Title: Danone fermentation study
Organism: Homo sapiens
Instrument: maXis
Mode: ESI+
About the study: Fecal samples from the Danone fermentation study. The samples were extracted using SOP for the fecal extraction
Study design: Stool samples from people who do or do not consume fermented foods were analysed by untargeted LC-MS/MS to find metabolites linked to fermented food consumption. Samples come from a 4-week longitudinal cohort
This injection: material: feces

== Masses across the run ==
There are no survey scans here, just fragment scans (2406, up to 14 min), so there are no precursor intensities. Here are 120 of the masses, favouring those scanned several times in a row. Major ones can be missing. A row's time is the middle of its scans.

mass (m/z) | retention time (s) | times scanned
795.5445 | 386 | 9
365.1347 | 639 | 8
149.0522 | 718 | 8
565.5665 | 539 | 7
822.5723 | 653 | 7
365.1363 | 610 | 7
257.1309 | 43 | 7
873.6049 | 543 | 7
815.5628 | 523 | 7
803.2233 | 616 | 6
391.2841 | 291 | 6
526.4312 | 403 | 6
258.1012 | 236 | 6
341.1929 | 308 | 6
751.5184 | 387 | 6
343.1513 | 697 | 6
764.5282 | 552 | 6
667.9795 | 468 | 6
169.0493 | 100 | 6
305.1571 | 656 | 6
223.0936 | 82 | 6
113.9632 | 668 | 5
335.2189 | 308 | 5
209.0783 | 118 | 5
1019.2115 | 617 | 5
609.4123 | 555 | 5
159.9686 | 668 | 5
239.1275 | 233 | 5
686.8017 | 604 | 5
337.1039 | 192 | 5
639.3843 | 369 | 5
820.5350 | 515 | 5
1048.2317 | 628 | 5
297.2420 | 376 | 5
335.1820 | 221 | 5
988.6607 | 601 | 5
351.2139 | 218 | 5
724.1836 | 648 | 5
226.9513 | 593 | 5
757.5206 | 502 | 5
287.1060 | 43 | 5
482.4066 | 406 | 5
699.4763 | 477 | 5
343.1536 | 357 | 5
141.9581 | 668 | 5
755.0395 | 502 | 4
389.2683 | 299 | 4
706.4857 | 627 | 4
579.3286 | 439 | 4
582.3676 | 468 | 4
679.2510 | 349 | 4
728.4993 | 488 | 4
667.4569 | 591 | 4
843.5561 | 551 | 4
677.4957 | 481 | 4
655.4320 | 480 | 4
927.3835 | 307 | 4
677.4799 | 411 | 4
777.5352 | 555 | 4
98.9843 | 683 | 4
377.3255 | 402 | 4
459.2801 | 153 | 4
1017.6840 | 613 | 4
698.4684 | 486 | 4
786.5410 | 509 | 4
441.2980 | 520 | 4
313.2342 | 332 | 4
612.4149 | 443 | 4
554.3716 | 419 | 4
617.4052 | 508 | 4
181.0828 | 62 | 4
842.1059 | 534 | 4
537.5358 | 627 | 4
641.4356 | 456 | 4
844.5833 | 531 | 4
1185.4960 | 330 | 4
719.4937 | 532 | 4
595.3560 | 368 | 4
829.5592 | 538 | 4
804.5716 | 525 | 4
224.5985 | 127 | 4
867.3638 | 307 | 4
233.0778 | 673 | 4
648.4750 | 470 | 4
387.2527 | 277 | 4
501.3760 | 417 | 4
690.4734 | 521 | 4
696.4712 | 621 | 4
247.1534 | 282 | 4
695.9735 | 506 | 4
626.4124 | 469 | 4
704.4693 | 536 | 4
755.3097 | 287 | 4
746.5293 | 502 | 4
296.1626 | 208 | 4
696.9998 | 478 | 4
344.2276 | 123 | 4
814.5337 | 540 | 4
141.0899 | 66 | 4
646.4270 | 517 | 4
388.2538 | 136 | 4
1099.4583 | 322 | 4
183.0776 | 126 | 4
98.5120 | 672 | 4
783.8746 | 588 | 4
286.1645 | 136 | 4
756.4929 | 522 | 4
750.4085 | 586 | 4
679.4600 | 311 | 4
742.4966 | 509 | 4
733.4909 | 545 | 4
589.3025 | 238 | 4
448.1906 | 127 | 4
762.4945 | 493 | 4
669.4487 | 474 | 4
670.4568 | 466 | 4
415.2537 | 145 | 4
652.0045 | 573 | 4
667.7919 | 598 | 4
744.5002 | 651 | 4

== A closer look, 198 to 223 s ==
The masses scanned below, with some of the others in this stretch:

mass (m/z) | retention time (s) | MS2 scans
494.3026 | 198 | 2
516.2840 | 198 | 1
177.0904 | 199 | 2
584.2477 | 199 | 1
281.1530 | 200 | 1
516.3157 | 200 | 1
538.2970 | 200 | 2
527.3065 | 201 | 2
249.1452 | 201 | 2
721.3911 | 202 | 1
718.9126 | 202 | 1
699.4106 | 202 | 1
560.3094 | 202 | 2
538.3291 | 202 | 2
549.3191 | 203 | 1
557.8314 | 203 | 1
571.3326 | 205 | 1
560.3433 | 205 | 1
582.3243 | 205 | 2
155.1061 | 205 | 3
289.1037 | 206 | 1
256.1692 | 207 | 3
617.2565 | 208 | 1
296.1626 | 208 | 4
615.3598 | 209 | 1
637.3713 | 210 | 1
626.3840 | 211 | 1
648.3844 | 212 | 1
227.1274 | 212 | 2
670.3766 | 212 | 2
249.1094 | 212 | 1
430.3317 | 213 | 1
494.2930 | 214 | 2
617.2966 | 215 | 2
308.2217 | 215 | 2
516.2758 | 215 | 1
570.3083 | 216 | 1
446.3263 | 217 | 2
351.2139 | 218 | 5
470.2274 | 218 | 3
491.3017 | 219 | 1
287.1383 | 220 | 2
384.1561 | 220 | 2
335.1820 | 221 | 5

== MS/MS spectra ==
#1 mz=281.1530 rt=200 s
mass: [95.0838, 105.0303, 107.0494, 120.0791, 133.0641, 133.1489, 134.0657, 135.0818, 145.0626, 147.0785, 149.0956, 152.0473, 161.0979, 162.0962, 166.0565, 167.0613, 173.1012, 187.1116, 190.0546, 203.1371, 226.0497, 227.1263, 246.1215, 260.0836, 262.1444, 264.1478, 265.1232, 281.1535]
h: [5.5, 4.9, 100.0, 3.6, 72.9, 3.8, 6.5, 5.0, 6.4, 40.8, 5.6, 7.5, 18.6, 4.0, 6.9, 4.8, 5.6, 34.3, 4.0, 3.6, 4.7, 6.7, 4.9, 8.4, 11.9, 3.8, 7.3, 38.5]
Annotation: Likely formula C19H20O2 ([M+H]+, ion C19H21O2+). A better scan would help confirm this. Confidence 0.70.
Annotated peaks: 107.0494: C7H7O+; 133.0641: C9H9O+; 149.0956: C10H13O+; 187.1116: C13H15O+ (loss of C6H6O); 281.1535: C19H21O2+ precursor

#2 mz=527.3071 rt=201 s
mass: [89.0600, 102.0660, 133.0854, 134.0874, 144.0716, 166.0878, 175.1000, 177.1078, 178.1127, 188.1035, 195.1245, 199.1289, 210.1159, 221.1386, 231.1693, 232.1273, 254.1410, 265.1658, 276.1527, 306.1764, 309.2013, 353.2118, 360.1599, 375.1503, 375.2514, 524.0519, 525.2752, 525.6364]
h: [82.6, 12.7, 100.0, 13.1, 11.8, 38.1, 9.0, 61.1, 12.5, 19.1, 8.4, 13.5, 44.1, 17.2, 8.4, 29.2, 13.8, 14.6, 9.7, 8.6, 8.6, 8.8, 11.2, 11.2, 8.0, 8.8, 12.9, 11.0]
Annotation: Best ion formula, uncertain: C24H47O12+. A better scan would help confirm this.

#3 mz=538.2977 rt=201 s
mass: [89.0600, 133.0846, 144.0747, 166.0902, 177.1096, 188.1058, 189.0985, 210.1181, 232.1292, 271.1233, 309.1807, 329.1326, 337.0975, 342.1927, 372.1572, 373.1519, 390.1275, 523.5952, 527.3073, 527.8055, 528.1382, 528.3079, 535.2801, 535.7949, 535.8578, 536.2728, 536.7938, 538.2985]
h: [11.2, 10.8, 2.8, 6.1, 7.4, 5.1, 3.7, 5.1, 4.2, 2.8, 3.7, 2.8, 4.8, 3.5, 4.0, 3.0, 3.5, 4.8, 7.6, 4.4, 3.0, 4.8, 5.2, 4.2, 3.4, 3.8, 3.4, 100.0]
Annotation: Best ion formula, uncertain: C26H45NNaO9+. Another ion of the same compound would help confirm this.

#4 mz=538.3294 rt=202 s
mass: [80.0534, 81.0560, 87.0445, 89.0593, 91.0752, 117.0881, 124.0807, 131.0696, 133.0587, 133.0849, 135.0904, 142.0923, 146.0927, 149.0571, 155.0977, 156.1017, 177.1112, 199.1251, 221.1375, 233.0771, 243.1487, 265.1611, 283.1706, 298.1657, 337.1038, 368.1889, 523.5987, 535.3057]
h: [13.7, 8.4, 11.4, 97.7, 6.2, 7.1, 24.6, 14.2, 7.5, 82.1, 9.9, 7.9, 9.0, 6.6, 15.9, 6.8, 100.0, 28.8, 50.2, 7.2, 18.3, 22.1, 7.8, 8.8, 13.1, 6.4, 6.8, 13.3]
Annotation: By mass alone: 135.0904 C8H11N2+, 91.0752 C4H11O2+, 89.0593 C4H9O2+. No confident formula. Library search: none.

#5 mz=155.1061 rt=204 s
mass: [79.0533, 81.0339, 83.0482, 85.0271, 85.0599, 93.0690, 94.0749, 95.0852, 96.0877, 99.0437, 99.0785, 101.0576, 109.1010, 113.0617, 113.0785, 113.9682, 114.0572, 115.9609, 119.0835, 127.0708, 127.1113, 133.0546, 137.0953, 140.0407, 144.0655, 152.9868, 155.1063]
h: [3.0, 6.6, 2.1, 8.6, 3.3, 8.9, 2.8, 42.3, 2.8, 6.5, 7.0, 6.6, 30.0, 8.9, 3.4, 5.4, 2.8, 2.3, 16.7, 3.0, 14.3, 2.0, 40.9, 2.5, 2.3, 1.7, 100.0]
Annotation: Likely formula C9H14O2 ([M+H]+, ion C9H15O2+). Confidence 0.89.
Candidates for C9H14O2 [M+H]+, with the chance of each: 5-pent-1-enyloxolan-2-one, CCCC=CC1CCC(=O)O1: 0.13; 5-(3-methylbut-1-enyl)oxolan-2-one, CC(C)C=CC1CCC(=O)O1: 0.04; other: 0.83
Annotated peaks: 79.0533: C6H7+ (loss of C3H8O2); 81.0339: C5H5O+ (loss of C4H10O); 83.0482: C5H7O+ (loss of C4H8O); 85.0271: C4H5O2+ (loss of C5H10); 93.0690: C7H9+ (loss of C2H6O2); 95.0852: C7H11+ (loss of C2H4O2); 99.0437: C5H7O2+ (loss of C4H8); 109.1010: C8H13+ (loss of CH2O2); 127.1113: C8H15O+ (loss of CO); 137.0953: C9H13O+ (loss of H2O); 155.1063: C9H15O2+ precursor

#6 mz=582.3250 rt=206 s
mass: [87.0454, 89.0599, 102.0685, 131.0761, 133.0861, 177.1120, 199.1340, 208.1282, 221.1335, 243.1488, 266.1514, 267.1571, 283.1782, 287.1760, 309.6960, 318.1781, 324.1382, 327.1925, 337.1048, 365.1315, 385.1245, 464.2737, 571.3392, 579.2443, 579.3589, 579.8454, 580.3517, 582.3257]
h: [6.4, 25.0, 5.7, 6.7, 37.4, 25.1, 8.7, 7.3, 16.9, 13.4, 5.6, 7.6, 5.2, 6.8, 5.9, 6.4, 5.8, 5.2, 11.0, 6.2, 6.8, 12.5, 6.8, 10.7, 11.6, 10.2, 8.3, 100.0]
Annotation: Best ion formula, uncertain: C28H49NNaO10+. Another ion of the same compound would help confirm this.

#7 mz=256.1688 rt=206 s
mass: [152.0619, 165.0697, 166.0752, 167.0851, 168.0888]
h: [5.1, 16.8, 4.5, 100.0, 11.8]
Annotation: Composition C17H22NO+; not identified further. Confidence 1.00. Class: Benzene and substituted derivatives.
Annotated peaks: 167.0851: C13H11+ (loss of C4H11NO)

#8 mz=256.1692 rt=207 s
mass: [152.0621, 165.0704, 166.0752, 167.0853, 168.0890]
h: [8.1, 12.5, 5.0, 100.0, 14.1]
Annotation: Composition C17H22NO+; not identified further. Confidence 1.00. Class: Benzene and substituted derivatives.
Annotated peaks: 167.0853: C13H11+ (loss of C4H11NO)

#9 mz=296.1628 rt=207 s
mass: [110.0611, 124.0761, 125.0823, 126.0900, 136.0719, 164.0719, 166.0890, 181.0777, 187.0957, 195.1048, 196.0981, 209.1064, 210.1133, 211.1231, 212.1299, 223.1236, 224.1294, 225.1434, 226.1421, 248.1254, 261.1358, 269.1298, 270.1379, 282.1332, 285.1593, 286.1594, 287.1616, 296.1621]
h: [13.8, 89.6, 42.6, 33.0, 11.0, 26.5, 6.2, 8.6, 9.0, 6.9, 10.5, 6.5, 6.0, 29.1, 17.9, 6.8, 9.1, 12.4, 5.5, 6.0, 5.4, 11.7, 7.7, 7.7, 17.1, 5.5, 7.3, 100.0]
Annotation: Best ion formula, uncertain: C19H22NO2+. A better scan would help confirm this.

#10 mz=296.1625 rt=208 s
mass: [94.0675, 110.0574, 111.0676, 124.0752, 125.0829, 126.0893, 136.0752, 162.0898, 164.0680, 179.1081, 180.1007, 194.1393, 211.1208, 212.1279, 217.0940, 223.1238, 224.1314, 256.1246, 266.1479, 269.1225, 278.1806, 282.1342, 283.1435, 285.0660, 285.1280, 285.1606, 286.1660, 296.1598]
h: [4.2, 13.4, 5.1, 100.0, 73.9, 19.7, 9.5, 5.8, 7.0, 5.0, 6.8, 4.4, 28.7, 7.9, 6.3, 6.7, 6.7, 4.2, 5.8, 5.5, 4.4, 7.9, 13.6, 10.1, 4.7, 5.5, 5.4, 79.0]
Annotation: By mass alone: 136.0752 C8H10NO+, 124.0752 C7H10NO+. Ranked ion formulas (unconfirmed): C12H27NO5P+ 0.18. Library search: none.

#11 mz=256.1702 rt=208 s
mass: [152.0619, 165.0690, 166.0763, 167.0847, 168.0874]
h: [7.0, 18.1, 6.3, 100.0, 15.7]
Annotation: Composition C17H22NO+; not identified further. Confidence 1.00. Class: Benzene and substituted derivatives.
Annotated peaks: 167.0847: C13H11+ (loss of C4H11NO)

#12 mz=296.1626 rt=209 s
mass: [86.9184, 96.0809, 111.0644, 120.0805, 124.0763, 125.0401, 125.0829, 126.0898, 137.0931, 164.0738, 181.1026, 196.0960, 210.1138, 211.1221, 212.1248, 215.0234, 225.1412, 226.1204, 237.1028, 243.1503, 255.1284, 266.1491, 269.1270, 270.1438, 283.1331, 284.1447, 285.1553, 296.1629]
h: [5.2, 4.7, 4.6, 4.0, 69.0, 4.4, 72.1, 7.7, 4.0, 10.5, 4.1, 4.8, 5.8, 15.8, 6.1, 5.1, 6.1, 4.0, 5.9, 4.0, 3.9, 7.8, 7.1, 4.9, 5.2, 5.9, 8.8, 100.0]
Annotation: Best ion formula, uncertain: C19H22NO2+. A better scan would help confirm this.

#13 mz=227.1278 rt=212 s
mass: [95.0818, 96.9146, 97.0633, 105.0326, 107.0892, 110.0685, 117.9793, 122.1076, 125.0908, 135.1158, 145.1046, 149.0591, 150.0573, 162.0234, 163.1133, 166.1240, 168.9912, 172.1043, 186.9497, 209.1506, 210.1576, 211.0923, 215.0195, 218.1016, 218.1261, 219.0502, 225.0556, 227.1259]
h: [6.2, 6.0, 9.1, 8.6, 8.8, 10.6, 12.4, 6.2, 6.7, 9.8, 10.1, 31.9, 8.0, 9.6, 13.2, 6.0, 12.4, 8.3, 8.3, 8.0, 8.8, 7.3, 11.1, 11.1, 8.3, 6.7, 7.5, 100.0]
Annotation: Composition C12H19O4+; not identified further.

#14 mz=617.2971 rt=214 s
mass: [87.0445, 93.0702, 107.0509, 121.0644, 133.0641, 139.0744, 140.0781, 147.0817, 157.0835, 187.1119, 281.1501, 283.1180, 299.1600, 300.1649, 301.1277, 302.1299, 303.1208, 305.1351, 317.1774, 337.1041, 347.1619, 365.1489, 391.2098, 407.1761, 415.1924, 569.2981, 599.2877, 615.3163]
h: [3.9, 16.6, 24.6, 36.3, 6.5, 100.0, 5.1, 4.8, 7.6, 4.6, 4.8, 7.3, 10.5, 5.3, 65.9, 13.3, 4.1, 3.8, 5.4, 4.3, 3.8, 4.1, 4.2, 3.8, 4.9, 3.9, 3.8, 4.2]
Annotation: Best ion formula, uncertain: C33H45O11+. Confidence 0.71.
Annotated peaks: 93.0702: C7H9+; 121.0644: C8H9O+; 133.0641: C9H9O+; 139.0744: C8H11O2+; 187.1119: C13H15O+; 301.1277: C14H21O7+; 303.1208: C17H19O5+; 337.1041: C20H17O5+; 391.2098: C22H31O6+; 415.1924: C20H31O9+

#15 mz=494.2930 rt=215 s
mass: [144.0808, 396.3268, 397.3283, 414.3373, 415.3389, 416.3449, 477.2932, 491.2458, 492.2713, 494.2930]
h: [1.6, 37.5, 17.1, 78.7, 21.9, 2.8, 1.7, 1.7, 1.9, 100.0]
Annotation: Best ion formula, uncertain: C27H44NO5S+. A better scan would help confirm this.

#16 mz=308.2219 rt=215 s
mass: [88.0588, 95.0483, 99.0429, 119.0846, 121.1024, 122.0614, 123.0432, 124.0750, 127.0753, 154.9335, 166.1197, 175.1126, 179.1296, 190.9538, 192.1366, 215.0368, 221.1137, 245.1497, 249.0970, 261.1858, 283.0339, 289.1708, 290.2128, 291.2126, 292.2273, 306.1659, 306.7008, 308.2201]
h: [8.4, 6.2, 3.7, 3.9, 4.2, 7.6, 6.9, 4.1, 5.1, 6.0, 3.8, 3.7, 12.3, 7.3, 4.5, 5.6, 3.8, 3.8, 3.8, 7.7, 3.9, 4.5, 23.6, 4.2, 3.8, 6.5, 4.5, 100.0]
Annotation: Likely formula C18H29NO3 ([M+H]+, ion C18H30NO3+).

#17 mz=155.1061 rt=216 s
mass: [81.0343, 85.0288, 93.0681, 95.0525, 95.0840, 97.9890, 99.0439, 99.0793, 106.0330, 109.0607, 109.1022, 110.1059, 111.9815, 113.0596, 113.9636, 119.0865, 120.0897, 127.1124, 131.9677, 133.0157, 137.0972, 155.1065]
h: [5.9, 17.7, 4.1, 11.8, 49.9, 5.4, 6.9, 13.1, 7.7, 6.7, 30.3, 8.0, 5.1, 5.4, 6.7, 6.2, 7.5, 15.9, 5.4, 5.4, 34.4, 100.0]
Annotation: Composition C9H15O2+; not identified further. A better scan would help confirm this.

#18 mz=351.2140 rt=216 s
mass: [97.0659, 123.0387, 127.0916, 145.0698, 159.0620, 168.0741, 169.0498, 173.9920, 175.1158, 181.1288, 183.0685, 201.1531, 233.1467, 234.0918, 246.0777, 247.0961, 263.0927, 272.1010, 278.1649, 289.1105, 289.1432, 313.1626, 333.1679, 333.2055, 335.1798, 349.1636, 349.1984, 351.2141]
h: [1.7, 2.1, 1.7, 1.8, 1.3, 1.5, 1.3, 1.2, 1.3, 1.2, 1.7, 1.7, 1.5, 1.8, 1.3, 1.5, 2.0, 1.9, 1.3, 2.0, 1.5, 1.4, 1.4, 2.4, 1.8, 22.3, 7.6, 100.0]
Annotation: Best ion formula, uncertain: C18H32NaO5+. A better scan would help confirm this.

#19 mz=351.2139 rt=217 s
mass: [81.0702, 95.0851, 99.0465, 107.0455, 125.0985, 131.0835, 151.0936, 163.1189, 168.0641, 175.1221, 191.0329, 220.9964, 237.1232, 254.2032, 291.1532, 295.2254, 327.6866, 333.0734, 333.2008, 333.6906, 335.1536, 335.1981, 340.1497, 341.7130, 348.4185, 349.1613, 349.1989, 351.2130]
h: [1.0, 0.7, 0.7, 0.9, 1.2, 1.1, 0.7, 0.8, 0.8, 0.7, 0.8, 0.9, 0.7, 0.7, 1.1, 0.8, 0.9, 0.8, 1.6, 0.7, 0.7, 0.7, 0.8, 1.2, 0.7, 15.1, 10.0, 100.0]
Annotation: Best ion formula, uncertain: C18H32NaO5+. A better scan would help confirm this.

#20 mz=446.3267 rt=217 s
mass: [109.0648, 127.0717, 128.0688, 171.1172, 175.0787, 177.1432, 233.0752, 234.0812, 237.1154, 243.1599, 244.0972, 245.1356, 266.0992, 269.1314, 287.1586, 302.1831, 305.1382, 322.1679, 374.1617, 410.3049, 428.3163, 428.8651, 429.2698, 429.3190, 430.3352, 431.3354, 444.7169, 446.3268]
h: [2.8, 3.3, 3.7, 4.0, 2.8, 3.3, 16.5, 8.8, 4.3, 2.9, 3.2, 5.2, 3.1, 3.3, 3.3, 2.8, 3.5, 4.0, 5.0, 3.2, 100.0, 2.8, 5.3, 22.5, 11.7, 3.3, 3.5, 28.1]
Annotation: Composition C27H44NO4+; not identified further. Confidence 0.97.
Annotated peaks: 428.3163: C27H42NO3+ (loss of H2O); 446.3268: C27H44NO4+ precursor

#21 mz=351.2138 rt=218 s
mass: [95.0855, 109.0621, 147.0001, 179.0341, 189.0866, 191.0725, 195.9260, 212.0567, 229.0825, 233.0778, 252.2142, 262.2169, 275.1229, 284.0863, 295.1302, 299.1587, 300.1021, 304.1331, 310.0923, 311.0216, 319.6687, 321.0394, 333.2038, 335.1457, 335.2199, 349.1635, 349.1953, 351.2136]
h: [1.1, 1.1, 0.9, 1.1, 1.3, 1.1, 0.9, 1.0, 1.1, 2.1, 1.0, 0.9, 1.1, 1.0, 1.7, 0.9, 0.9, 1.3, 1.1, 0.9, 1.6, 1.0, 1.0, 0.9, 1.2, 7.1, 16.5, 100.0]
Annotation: Best ion formula, uncertain: C18H32NaO5+.

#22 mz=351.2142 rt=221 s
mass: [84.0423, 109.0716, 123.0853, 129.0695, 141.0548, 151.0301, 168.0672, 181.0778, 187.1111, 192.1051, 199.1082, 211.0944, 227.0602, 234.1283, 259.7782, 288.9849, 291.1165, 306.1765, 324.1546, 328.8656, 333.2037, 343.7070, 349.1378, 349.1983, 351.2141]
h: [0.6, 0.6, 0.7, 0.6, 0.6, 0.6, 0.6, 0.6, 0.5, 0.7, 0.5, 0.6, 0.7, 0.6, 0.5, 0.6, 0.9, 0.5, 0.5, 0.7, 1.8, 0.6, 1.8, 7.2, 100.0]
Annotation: Best ion formula, uncertain: C18H32NaO5+. A better scan would help confirm this.

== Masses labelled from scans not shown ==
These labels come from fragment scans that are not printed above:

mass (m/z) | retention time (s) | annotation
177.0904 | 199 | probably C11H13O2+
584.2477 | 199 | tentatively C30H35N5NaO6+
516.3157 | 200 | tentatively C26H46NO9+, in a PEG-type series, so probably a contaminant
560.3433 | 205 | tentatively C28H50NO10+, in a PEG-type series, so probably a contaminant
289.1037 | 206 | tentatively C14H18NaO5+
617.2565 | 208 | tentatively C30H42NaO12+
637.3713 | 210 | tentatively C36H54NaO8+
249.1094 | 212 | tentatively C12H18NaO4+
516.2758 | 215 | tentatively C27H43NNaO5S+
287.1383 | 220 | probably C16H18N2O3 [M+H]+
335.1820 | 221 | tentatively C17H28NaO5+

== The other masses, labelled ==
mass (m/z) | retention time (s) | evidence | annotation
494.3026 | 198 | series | probably an ethoxylated polymer, in a series with steps of C2H4O
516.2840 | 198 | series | probably an ethoxylated polymer, in a series with steps of C2H4O
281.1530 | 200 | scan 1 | probably C19H20O2 [M+H]+
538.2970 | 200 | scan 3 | tentatively C26H45NNaO9+, in a PEG-type series, so probably a contaminant
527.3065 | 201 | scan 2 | tentatively C24H47O12+, in a PEG-type series, so probably a contaminant
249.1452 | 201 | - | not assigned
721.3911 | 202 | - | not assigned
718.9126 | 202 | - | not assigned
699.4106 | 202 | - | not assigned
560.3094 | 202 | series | probably an ethoxylated polymer, in a series with steps of C2H4O
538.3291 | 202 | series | probably an ethoxylated polymer, in a series with steps of C2H4O
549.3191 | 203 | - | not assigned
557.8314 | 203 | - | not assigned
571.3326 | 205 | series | probably an ethoxylated polymer, in a series with steps of C2H4O
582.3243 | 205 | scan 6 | tentatively C28H49NNaO10+, in a PEG-type series, so probably a contaminant
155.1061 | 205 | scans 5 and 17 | probably C9H14O2 [M+H]+
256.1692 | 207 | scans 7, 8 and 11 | C17H22NO+
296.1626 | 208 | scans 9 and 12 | tentatively C19H22NO2+
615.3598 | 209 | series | probably an ethoxylated polymer, in a series with steps of C2H4O
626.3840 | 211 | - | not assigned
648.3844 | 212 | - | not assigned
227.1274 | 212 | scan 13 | probably C12H19O4+
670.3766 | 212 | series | probably an ethoxylated polymer, in a series with steps of C2H4O
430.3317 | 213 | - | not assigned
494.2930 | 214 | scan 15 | tentatively C27H44NO5S+
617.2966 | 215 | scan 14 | tentatively C33H45O11+
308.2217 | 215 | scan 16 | probably C18H29NO3 [M+H]+
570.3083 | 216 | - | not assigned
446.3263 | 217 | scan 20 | C27H44NO4+
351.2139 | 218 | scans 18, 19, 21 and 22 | tentatively C18H32NaO5+
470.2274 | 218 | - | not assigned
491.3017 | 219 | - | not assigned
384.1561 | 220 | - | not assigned